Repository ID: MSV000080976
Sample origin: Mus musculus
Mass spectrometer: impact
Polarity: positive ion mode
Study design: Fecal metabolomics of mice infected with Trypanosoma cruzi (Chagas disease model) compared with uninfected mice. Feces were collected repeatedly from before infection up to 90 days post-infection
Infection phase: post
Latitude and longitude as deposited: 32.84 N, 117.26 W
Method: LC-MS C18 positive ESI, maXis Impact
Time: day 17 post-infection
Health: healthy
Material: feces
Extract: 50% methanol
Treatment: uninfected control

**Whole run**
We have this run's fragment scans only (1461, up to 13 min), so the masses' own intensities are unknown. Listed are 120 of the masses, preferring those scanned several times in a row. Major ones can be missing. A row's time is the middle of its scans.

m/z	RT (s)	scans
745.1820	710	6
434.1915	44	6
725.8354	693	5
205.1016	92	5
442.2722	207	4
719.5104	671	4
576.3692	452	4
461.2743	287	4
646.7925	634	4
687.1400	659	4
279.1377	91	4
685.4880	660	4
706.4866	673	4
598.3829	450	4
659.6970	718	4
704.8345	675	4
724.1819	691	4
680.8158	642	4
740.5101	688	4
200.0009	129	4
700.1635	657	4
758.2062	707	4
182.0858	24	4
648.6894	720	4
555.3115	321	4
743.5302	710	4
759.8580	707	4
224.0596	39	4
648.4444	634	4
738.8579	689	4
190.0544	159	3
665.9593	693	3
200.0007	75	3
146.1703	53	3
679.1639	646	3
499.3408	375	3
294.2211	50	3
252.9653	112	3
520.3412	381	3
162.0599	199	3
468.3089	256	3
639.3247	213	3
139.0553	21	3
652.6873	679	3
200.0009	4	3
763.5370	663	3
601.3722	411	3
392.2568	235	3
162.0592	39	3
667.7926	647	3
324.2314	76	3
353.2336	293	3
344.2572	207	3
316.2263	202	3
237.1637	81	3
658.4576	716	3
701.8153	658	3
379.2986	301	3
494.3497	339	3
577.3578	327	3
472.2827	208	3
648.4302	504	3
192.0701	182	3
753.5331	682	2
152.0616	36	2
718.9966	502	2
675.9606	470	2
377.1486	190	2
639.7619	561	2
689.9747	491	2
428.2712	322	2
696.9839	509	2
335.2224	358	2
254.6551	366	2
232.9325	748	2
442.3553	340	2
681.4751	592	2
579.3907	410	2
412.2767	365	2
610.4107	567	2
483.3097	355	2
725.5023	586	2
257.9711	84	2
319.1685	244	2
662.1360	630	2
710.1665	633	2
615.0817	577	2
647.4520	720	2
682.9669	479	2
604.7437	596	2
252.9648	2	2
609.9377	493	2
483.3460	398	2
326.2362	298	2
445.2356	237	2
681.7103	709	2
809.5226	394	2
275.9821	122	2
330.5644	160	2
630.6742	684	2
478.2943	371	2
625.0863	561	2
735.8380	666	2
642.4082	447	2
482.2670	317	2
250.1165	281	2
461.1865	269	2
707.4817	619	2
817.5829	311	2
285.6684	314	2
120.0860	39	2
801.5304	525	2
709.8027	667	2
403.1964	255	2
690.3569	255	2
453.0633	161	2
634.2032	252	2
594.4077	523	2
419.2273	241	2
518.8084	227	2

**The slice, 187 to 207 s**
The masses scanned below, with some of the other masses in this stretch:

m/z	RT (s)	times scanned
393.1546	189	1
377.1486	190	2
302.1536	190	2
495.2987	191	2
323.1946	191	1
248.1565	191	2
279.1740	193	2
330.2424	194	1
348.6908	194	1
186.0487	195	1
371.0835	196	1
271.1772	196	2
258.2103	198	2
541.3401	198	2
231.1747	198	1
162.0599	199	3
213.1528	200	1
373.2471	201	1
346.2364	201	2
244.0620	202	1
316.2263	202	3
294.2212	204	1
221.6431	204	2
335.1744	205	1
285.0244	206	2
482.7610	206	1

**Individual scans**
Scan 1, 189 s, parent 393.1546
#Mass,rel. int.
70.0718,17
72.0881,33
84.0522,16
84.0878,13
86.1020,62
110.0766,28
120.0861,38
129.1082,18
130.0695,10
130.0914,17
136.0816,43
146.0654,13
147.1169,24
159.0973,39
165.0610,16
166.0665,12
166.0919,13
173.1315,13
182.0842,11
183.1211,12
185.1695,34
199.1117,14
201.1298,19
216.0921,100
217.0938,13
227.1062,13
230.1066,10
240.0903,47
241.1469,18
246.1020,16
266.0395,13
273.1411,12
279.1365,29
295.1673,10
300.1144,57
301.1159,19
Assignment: Best ion formula, uncertain: C16H21N6O6+. This scan alone may not settle the call.

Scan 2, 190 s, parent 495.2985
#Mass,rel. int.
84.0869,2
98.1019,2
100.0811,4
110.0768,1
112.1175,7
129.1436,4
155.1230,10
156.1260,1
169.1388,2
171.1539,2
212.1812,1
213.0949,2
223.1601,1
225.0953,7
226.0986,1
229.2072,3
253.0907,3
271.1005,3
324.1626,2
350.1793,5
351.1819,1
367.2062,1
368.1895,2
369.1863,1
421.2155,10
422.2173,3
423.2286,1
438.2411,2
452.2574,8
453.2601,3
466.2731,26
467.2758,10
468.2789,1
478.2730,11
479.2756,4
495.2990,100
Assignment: C28H39N4O4+; most likely C28H38N4O4 as [M+H]+. No structure assigned. Confidence 0.77. Class: Macrolactams.
Candidates for C28H38N4O4 [M+H]+, with the chance of each: O=C1CC2NCCCNCCCCN(CCCN1)C(=O)CCc1ccc(O)c(c1)Oc1ccc2cc1 (in silico) (0.17) | none of these (0.83)
Peak assignments: 495.2990: precursor | 478.2730: C28H36N3O4+ (NH3 lost) | 466.2731: C27H36N3O4+ (CH3N lost) | 452.2574: C26H34N3O4+ (C2H5N lost) | 438.2411: C25H32N3O4+ (C3H7N lost) | 421.2155: C25H29N2O4+ (C3H10N2 lost) | 368.1895: C22H26NO4+ | 350.1793: C22H24NO3+ | 324.1626: C20H22NO3+

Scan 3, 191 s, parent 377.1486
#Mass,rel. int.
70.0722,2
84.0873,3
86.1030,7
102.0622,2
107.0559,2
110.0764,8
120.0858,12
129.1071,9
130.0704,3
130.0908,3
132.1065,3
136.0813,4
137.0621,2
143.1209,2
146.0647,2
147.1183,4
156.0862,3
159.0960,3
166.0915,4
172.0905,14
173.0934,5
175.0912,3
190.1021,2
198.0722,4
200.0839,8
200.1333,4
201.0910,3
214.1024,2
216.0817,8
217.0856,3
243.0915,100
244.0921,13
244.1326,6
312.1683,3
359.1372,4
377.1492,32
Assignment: Likely Riboflavin, Cc1cc2nc3c(=O)[nH]c(=O)nc-3n(CC(O)C(O)C(O)CO)c2cc1C (C17H20N4O6, [M+H]+). Confidence 0.89.
Candidates for C17H20N4O6 [M+H]+, with the chance of each: Riboflavin, Cc1cc2nc3c(=O)[nH]c(=O)nc-3n(CC(O)C(O)C(O)CO)c2cc1C (0.89) | none of these (0.11)
Peak assignments: 377.1492: precursor | 216.0817: C16H10N+ | 200.0839: C11H10N3O+ | 147.1183: C11H15+

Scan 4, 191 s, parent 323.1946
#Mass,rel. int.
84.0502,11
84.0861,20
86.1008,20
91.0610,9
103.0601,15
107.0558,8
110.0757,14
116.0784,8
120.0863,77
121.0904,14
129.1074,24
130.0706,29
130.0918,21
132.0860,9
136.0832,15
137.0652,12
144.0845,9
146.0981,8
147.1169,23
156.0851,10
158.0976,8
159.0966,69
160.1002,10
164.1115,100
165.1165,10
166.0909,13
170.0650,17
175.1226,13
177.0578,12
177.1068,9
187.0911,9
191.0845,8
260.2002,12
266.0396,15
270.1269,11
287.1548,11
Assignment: Best ion formula, uncertain: C15H28N2NaO4+. The call may need more than this one scan. Some main peaks are unassigned, so the spectrum may be mixed.

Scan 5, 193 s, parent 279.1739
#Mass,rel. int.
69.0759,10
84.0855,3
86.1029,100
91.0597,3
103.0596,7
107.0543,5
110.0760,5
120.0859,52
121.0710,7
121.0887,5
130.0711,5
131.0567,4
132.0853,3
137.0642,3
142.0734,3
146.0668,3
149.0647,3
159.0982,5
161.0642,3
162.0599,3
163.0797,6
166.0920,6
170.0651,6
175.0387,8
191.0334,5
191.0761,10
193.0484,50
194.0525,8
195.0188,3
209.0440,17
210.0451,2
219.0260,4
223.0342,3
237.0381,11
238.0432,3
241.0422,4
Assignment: Best ion formula, uncertain: C15H23N2O3+. This scan alone may not settle the call. Some main peaks are unassigned, so the spectrum may be mixed.

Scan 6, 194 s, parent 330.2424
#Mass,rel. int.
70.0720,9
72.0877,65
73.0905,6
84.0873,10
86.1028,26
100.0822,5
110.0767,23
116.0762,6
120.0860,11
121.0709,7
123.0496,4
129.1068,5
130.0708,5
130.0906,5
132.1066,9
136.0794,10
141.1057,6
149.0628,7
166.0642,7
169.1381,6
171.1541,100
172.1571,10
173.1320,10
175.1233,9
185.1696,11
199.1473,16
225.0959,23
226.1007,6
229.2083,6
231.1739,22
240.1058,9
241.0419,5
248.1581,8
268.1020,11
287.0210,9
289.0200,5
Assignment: Best ion formula, uncertain: C16H32N3O4+. Some main peaks are unassigned, so the spectrum may be mixed.

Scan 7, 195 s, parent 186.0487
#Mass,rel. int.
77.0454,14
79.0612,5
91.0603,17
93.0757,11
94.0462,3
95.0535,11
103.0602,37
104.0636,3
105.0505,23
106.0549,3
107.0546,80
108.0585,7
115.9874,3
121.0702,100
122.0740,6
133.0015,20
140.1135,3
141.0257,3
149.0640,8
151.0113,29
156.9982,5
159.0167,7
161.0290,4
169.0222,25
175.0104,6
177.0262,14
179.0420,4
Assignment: Mass differences fit NH3 to 169.0222, H2O + NH3 to 151.0113.

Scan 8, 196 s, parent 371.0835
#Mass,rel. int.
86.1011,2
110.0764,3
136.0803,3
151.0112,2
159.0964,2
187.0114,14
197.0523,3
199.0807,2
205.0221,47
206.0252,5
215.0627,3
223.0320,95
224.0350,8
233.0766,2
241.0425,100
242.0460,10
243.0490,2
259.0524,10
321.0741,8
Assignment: Likely metal adduct ion. This scan alone may not settle the call. Confidence 0.64.

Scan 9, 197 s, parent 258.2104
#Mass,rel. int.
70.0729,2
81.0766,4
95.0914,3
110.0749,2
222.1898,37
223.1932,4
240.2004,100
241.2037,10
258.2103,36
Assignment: Mass differences fit H2O to 240.2004, 2 H2O to 222.1898.

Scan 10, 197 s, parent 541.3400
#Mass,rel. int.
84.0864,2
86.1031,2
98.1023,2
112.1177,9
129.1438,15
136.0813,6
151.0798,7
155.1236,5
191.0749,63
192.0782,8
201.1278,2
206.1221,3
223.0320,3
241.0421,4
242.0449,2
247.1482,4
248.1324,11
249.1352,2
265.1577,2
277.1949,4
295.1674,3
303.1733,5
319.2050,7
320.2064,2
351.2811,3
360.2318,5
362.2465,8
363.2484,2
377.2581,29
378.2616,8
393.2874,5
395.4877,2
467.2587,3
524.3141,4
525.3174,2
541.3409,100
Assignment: C30H45N4O5+; most likely C30H44N4O5 as [M+H]+. No structure assigned. Confidence 0.74.
Peak assignments: 541.3409: precursor | 524.3141: C30H42N3O5+ (NH3 lost) | 467.2587: C27H35N2O5+ (C3H10N2 lost) | 393.2874: C21H37N4O3+ | 362.2465: C20H32N3O3+ | 351.2811: C24H35N2+ | 303.1733: C17H23N2O3+ | 295.1674: C15H23N2O4+ | 247.1482: C19H19+

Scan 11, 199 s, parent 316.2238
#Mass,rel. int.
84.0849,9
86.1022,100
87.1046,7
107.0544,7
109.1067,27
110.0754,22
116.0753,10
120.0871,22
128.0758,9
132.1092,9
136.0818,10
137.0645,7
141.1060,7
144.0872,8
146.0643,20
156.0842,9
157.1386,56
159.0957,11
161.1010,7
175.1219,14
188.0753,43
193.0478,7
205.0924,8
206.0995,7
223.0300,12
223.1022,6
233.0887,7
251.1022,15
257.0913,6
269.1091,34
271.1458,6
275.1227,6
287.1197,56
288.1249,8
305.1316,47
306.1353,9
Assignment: Best ion formula, uncertain: C15H30N3O4+. This scan alone may not settle the call. Some main peaks are unassigned, so the spectrum may be mixed.

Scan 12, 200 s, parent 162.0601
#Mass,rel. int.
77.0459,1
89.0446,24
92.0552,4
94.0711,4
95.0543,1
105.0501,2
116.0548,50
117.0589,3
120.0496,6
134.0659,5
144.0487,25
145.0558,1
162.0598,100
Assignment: C6H12NO2S+; most likely C6H11NO2S as [M+H]+. No structure assigned. This scan alone may not settle the call. Confidence 0.72.
Peak assignments: 162.0598: precursor | 144.0487: C6H10NOS+ (H2O lost) | 120.0496: C4H10NOS+ (C2H2O lost) | 116.0548: C5H10NS+ (CH2O2 lost)

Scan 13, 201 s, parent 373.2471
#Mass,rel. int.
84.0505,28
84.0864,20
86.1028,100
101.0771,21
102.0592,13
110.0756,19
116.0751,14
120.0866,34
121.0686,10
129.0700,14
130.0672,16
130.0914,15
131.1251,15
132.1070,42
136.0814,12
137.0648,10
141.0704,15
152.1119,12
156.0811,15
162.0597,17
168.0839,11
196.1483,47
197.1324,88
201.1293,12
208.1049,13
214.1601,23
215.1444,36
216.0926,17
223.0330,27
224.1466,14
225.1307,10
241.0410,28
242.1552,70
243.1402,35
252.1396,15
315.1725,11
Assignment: Best ion formula, uncertain: C17H33N4O5+.

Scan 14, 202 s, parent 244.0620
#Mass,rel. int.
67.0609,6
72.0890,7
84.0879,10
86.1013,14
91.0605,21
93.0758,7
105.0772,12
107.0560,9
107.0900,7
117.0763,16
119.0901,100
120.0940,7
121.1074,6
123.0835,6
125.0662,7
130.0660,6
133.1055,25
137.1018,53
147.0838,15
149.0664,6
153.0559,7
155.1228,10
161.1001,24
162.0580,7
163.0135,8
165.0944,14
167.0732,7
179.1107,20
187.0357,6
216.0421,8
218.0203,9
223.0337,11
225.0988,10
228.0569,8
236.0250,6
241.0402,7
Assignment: Best ion formula, uncertain: C8H15NNaO4S+. This ion alone may not settle the call.

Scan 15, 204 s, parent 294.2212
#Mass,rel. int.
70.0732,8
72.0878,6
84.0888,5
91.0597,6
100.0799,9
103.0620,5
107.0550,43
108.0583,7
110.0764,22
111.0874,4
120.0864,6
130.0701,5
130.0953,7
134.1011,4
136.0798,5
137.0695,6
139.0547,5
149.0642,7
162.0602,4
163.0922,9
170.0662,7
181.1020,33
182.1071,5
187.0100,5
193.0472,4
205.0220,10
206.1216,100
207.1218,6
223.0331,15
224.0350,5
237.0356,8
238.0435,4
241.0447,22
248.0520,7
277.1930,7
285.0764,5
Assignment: Best ion formula, uncertain: C16H28N3O2+. Some main peaks are unassigned, so the spectrum may be mixed.

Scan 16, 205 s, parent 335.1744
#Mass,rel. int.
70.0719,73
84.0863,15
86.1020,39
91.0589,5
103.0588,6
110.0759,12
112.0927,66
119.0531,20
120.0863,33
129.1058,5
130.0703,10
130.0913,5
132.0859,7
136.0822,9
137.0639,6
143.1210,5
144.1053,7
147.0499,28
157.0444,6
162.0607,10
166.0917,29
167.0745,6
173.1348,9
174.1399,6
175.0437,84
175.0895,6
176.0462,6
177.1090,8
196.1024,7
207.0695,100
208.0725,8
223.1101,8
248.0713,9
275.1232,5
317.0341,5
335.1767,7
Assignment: Best ion formula, uncertain: C16H23N4O4+. This scan alone may not settle the call. Some main peaks are unassigned, so the spectrum may be mixed.

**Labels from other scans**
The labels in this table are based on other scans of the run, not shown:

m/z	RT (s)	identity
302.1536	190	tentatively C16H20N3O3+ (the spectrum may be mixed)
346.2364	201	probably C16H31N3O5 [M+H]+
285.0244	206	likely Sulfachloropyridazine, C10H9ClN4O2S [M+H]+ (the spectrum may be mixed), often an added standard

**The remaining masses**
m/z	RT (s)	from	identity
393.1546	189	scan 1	tentatively C16H21N6O6+
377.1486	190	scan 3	likely Riboflavin, C17H20N4O6 [M+H]+
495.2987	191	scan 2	probably C28H38N4O4 [M+H]+
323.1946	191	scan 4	tentatively C15H28N2NaO4+ (the spectrum may be mixed)
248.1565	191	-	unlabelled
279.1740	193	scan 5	tentatively C15H23N2O3+ (the spectrum may be mixed)
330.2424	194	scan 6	tentatively C16H32N3O4+ (the spectrum may be mixed)
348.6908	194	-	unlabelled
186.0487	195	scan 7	unlabelled
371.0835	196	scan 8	probably a metal adduct ion
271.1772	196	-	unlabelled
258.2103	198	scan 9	unlabelled
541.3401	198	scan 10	probably C30H44N4O5 [M+H]+
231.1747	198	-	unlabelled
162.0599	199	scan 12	probably C6H11NO2S [M+H]+
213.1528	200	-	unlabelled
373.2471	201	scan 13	tentatively C17H33N4O5+
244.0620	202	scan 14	tentatively C8H15NNaO4S+
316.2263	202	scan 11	tentatively C15H30N3O4+ (the spectrum may be mixed)
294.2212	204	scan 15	tentatively C16H28N3O2+ (the spectrum may be mixed)
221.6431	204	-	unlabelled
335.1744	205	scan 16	tentatively C16H23N4O4+ (the spectrum may be mixed)
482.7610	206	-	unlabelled